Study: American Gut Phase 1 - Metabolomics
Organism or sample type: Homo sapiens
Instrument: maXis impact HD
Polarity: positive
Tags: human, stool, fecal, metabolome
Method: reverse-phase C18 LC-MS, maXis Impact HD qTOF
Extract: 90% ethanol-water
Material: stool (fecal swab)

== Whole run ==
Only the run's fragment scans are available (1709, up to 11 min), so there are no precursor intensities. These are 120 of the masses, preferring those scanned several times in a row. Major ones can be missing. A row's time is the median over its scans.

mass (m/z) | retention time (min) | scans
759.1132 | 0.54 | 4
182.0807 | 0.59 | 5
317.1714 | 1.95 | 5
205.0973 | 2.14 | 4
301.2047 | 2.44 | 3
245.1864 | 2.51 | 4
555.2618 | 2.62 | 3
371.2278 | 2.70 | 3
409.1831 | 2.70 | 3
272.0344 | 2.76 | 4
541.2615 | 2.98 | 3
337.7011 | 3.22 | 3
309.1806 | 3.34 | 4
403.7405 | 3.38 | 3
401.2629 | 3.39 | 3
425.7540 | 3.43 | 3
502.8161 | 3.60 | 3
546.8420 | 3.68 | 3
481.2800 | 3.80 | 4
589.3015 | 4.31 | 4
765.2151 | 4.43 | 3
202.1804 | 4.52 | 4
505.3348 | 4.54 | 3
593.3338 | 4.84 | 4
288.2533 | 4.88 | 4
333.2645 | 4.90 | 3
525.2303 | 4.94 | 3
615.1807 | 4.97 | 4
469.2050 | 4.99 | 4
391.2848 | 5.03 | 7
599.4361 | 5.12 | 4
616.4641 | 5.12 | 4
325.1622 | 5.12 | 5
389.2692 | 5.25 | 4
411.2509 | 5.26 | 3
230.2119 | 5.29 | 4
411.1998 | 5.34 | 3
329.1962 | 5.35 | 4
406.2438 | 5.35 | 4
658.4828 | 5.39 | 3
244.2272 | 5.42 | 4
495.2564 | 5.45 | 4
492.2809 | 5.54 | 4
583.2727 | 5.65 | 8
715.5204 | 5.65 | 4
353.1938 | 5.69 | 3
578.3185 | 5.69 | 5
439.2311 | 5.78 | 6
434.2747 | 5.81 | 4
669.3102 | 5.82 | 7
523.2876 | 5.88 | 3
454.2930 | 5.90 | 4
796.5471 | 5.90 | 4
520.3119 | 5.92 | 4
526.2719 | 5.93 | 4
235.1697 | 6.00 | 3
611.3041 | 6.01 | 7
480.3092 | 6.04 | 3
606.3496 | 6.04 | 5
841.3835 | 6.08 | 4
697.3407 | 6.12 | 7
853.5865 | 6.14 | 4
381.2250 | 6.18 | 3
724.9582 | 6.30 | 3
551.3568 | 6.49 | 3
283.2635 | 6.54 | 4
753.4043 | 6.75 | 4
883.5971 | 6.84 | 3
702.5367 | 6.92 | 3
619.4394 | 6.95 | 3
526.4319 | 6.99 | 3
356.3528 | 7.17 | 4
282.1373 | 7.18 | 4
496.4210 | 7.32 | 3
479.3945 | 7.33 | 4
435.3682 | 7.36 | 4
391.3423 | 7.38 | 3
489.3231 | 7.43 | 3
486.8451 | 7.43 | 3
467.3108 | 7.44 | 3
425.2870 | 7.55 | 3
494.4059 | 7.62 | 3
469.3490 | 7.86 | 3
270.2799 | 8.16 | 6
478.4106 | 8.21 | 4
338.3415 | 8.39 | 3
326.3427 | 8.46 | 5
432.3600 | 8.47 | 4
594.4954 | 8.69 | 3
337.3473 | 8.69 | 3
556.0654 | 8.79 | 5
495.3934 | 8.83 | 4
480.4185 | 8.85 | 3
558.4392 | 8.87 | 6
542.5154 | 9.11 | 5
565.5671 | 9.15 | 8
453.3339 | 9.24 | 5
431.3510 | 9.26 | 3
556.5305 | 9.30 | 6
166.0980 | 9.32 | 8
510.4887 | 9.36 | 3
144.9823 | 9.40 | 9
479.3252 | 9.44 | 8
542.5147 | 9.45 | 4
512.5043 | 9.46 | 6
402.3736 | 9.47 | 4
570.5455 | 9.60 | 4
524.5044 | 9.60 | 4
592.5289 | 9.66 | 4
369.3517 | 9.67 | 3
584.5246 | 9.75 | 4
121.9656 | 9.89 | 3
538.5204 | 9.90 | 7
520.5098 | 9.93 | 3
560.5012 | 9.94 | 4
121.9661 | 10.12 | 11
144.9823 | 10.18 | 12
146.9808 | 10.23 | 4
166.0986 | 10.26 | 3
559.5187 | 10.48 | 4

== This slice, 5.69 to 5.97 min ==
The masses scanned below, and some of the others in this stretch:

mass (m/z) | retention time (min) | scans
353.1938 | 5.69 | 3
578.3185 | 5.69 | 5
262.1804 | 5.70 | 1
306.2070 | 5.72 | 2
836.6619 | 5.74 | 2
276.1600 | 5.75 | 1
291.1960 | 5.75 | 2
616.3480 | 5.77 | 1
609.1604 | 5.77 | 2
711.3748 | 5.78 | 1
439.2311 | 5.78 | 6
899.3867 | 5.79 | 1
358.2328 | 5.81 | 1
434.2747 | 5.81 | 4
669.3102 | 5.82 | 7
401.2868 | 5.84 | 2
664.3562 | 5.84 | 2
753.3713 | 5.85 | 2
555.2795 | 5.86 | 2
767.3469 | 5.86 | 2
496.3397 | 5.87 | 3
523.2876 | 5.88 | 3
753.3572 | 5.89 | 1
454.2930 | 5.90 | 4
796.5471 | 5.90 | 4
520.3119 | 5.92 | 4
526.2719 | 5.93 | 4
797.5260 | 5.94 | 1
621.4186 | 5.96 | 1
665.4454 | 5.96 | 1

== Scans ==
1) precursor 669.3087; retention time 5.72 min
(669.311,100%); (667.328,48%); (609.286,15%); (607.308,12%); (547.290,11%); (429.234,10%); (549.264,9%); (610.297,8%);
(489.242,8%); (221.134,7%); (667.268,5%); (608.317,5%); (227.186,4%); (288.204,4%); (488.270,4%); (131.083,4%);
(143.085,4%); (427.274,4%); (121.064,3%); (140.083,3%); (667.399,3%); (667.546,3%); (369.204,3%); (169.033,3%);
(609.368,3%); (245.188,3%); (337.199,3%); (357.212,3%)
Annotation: Tentative composition C31H50NaO14+. (p = 0.59).
Fragment ions:
669.311 C31H50NaO14+ (precursor)
609.286 C29H46NaO12+ (loss of C2H4O2)
608.317 C30H49NaO11+•
607.308 C30H48NaO11+ (loss of CH2O3)
549.264 C27H42NaO10+ (loss of C4H8O4)
489.242 C25H38NaO8+ (loss of C6H12O6)
429.234 C18H37O11+
369.204 C21H30NaO4+
357.212 C15H33O9+
245.188 C15H26NaO+
143.085 C11H11+
121.064 C8H9O+

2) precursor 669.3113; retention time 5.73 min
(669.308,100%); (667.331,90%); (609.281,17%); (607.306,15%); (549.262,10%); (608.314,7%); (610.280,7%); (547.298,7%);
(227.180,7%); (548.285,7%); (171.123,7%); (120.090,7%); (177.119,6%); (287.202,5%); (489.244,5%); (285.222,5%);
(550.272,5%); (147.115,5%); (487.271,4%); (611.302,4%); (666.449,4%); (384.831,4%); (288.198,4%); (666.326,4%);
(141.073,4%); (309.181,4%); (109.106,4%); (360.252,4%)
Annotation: Tentative composition C31H50NaO14+. A better scan would help confirm this.

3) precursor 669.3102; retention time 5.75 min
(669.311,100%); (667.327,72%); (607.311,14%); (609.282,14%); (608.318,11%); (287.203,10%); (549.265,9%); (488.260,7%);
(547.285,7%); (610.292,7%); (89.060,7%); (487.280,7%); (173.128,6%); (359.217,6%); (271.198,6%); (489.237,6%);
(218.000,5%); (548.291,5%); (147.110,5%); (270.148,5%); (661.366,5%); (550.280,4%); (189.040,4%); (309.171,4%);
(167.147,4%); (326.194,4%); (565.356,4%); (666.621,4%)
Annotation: Tentative composition C31H50NaO14+. A better scan would help confirm this.

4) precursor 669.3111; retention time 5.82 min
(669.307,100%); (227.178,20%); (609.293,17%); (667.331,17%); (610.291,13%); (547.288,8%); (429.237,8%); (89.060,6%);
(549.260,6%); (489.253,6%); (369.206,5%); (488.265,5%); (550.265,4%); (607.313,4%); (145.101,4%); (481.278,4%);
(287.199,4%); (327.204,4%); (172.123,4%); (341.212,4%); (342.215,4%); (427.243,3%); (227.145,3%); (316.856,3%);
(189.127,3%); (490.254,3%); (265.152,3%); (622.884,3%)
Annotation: Tentative composition C31H50NaO14+. (p = 0.71).
Fragment ions:
669.307 C31H50NaO14+ (precursor)
610.291 C29H47NaO12+•
490.254 C25H39NaO8+•
489.253 C20H41O13+ (loss of C11H9NaO)
427.243 C24H36NaO5+
342.215 C20H31NaO3+•
341.212 C22H29O3+
227.178 C17H23+
189.127 C13H17O+
172.123 C13H16+•
145.101 C11H13+
89.060 C4H9O2+

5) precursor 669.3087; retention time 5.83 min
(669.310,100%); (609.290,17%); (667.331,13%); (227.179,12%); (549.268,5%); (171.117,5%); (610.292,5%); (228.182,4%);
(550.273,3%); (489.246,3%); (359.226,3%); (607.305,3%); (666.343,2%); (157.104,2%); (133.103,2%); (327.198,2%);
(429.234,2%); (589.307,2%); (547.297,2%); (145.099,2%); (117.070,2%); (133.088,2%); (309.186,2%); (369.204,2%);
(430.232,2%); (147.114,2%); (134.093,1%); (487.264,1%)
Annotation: Tentative composition C31H50NaO14+. (p = 0.71).
Fragment ions:
669.310 C31H50NaO14+ (precursor)
607.305 C30H48NaO11+ (loss of CH2O3)
547.297 C23H47O14+ (loss of C8H3Na)
489.246 C25H38NaO8+ (loss of C6H12O6)
487.264 C26H40NaO7+ (loss of C5H10O7)
430.232 C23H35NaO6+•
429.234 C18H37O11+
369.204 C21H30NaO4+
309.186 C21H25O2+
227.179 C17H23+
171.117 C13H15+
117.070 C9H9+

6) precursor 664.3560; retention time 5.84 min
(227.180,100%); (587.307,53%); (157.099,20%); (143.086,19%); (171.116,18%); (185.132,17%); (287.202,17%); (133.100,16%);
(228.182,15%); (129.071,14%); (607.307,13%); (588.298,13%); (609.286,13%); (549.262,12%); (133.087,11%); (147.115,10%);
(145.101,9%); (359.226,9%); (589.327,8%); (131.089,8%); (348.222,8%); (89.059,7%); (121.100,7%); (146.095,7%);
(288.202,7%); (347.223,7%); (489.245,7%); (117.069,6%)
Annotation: Tentative composition C31H54NO14+. This ion alone may not settle the call.

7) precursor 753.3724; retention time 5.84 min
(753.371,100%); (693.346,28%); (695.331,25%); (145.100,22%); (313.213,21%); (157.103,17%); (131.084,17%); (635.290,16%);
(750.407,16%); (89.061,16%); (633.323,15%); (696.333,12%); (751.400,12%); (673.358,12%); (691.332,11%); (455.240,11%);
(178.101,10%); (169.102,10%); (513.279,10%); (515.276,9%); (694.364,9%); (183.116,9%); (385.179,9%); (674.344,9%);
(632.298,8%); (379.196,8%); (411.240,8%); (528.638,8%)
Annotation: Fragments with one fitting formula: 169.102 C13H13+, 145.100 C11H13+.

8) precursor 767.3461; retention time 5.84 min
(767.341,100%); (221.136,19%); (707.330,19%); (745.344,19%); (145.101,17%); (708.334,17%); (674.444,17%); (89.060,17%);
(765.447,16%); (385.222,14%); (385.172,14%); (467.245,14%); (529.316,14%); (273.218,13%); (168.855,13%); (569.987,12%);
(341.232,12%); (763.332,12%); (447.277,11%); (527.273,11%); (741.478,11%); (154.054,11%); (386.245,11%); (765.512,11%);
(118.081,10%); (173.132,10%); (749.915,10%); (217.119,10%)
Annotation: Tentative composition C36H56NaO16+. A better scan would help confirm this. (p = 0.77).
Fragment ions:
767.341 C36H56NaO16+ (precursor)
707.330 C36H51O14+
386.245 C24H34O4+•
385.222 C20H33O7+
385.172 C15H29O11+
341.232 C19H33O5+
273.218 C17H30NaO+
217.119 C12H18NaO2+
173.132 C13H17+
145.101 C11H13+
89.060 C4H9O2+

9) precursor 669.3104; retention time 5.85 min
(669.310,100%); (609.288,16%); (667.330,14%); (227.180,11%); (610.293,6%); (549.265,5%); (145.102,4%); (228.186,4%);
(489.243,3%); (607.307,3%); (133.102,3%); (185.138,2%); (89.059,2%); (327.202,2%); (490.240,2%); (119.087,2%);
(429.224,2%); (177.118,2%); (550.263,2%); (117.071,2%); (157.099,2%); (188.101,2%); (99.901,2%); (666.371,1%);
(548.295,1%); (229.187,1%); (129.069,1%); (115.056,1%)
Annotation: Tentative composition C31H50NaO14+. (p = 0.71).
Fragment ions:
669.310 C31H50NaO14+ (precursor)
607.307 C30H48NaO11+ (loss of CH2O3)
550.263 C25H42O13+•
489.243 C25H38NaO8+ (loss of C6H12O6)
429.224 C23H34NaO6+
327.202 C14H31O8+
227.180 C17H23+
129.069 C10H9+
89.059 C4H9O2+

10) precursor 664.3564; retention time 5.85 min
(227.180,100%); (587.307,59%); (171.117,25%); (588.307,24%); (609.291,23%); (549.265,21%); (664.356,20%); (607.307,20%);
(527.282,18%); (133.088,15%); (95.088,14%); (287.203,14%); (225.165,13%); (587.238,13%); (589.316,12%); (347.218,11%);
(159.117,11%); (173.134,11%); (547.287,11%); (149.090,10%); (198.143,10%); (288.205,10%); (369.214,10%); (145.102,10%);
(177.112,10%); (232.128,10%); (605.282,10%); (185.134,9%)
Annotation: Tentative composition C31H54NO14+. This ion alone may not settle the call. (p = 0.66).
Fragment ions:
664.356 C31H54NO14+ (precursor)
605.282 C28H45O14+ (loss of C3H9N)
587.307 C29H47O12+ (loss of C2H7NO2)
549.265 C29H41O10+
547.287 C30H43O9+
527.282 C27H43O10+ (loss of C4H11NO4)
227.180 C17H23+
225.165 C17H21+
171.117 C13H15+
159.117 C12H15+

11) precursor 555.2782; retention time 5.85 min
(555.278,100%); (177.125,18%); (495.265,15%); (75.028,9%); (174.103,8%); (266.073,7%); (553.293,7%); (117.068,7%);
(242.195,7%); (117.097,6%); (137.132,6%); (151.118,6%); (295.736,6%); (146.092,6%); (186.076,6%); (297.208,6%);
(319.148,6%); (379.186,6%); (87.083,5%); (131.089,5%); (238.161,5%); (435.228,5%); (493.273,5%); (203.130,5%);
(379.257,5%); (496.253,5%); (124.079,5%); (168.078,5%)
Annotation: Fragments with one fitting formula: 146.092 C5H12N3O2+, 137.132 C10H17+.

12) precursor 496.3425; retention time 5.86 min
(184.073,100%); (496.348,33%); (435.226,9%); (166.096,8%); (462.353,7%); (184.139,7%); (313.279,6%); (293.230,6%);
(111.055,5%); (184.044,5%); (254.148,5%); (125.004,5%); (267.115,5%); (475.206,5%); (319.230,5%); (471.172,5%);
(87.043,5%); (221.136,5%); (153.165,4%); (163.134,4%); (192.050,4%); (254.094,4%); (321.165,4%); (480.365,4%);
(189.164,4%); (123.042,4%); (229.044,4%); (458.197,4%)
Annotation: Tentative composition C24H51NO7P+. (p = 0.86). Class: Glycerophospholipids.
Fragment ions:
267.115 C14H20O3P+
189.164 C14H21+
184.073 C5H15NO4P+
87.043 C4H7O2+

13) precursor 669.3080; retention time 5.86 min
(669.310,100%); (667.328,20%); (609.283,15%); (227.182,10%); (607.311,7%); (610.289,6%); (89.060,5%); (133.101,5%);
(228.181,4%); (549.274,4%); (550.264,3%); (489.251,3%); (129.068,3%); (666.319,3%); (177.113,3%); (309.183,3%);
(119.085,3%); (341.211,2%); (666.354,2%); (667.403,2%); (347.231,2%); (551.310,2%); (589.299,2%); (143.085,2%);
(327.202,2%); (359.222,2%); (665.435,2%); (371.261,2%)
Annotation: Tentative composition C31H50NaO14+. A better scan would help confirm this.

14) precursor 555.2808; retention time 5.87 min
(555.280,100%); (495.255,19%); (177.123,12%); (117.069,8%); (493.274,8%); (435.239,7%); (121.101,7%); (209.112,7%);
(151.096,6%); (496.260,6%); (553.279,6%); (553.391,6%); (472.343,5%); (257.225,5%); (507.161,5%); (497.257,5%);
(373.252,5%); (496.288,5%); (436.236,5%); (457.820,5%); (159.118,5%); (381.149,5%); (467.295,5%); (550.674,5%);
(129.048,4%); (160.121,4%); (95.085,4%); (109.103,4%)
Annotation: Fragments with one fitting formula: 121.101 C9H13+, 117.069 C9H9+, 95.085 C7H11+.

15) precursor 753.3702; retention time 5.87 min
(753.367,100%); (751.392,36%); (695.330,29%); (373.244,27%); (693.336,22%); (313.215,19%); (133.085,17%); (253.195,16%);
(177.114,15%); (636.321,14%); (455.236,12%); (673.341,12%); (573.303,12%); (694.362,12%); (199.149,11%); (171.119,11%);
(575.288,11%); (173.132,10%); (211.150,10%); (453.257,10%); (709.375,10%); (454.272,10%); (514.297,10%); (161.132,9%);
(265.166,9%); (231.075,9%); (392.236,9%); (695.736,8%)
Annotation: Tentative composition C36H58NaO15+. A better scan would help confirm this.

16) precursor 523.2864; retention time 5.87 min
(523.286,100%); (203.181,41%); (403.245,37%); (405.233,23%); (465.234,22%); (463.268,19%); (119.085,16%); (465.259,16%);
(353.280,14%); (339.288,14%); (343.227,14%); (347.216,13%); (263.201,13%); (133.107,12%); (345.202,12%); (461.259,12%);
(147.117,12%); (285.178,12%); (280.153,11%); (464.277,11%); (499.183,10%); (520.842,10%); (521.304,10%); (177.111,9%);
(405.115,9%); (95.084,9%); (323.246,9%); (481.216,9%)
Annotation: Tentative composition C26H44NaO9+. A better scan would help confirm this.

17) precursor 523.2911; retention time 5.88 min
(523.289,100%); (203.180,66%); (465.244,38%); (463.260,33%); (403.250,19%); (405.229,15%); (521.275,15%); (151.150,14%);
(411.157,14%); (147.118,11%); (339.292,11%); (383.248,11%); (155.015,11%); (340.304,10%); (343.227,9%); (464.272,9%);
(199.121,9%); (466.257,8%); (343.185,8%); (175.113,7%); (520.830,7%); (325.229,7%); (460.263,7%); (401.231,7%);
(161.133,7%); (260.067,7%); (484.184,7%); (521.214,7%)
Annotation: Tentative composition C26H44NaO9+. A better scan would help confirm this.

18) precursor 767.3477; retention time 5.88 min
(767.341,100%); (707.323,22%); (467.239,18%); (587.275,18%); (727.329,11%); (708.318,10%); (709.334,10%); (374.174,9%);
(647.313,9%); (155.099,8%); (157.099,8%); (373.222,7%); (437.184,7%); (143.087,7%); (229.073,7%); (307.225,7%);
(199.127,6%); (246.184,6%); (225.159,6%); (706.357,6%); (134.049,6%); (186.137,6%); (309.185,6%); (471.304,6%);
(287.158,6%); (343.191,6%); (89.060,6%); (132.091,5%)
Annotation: Tentative composition C36H56NaO16+. A better scan would help confirm this.

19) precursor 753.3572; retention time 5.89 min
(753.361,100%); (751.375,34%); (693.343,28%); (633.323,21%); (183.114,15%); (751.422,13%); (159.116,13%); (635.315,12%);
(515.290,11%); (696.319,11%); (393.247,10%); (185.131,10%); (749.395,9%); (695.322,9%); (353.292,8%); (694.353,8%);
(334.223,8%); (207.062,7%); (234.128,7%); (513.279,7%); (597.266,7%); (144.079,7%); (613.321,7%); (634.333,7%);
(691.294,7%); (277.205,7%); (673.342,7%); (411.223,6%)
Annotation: Fragments with one fitting formula: 159.116 C12H15+.

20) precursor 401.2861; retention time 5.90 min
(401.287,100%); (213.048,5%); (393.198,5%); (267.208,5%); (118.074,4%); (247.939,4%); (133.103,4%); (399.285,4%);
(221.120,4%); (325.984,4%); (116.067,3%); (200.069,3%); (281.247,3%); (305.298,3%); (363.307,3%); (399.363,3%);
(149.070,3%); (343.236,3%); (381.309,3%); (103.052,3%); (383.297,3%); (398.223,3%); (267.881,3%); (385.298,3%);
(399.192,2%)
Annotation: Tentative composition C20H42NaO6+. This ion alone may not settle the call.

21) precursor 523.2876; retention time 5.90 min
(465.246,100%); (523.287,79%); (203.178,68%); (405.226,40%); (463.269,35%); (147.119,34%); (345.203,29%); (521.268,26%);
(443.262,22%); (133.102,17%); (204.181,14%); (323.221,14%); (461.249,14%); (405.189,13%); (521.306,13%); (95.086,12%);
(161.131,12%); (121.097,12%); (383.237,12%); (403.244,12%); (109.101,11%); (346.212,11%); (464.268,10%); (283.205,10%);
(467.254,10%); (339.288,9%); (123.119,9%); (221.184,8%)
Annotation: Ion C26H44NaO9+, likely [M+Na]+ of C26H44O9; structure open. (p = 0.82).
Fragment ions:
523.287 C26H44NaO9+ (precursor)
461.249 C24H38NaO7+ (loss of C2H6O2)
405.189 C20H30NaO7+ (loss of C6H14O2)
403.244 C22H36NaO5+ (loss of C4H8O4)
346.212 C19H31NaO4+•
345.203 C19H30NaO4+ (loss of C7H14O5)
323.221 C19H31O4+
283.205 C20H27O+
203.178 C15H23+
109.101 C8H13+
95.086 C7H11+

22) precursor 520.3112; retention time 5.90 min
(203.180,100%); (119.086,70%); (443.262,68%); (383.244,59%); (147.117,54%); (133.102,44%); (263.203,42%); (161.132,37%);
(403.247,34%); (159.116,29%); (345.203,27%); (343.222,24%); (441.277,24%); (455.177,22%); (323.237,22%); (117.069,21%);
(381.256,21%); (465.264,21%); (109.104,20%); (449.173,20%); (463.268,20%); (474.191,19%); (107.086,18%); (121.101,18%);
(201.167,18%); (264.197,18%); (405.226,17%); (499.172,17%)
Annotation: Tentative composition C25H46NO10+.

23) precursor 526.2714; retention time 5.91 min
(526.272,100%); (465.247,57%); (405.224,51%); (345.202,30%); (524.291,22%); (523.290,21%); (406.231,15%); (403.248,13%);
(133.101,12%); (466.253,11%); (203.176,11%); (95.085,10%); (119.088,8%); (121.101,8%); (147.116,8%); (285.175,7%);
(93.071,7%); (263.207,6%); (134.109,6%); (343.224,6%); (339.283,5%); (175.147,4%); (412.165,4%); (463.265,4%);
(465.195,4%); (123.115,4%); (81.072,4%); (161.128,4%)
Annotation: Fragments with one fitting formula: 147.116 C11H15+, 121.101 C9H13+, 95.085 C7H11+.

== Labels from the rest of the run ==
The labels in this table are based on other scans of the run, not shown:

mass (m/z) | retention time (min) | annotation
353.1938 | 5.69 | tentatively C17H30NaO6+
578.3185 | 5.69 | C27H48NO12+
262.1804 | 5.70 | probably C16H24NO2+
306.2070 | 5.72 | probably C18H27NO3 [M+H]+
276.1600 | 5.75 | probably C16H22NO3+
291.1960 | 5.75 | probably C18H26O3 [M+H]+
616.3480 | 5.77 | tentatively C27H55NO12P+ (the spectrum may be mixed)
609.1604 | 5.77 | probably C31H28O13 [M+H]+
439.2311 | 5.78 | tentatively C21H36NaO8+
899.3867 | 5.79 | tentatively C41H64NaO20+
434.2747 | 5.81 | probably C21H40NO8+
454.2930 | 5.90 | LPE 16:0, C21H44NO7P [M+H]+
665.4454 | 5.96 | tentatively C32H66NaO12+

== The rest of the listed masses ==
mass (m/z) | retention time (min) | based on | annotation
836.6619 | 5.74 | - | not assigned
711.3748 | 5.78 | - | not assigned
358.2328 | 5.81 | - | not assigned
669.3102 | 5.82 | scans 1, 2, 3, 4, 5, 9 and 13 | tentatively C31H50NaO14+
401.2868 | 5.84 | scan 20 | tentatively C20H42NaO6+
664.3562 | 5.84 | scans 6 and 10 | tentatively C31H54NO14+
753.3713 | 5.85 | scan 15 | tentatively C36H58NaO15+
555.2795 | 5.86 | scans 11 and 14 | not assigned
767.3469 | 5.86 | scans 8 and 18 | tentatively C36H56NaO16+
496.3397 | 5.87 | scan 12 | tentatively C24H51NO7P+
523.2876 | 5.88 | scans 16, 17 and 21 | probably C26H44O9 [M+Na]+
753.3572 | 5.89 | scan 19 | not assigned
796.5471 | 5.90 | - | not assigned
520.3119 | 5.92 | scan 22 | tentatively C25H46NO10+
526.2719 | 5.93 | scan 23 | not assigned
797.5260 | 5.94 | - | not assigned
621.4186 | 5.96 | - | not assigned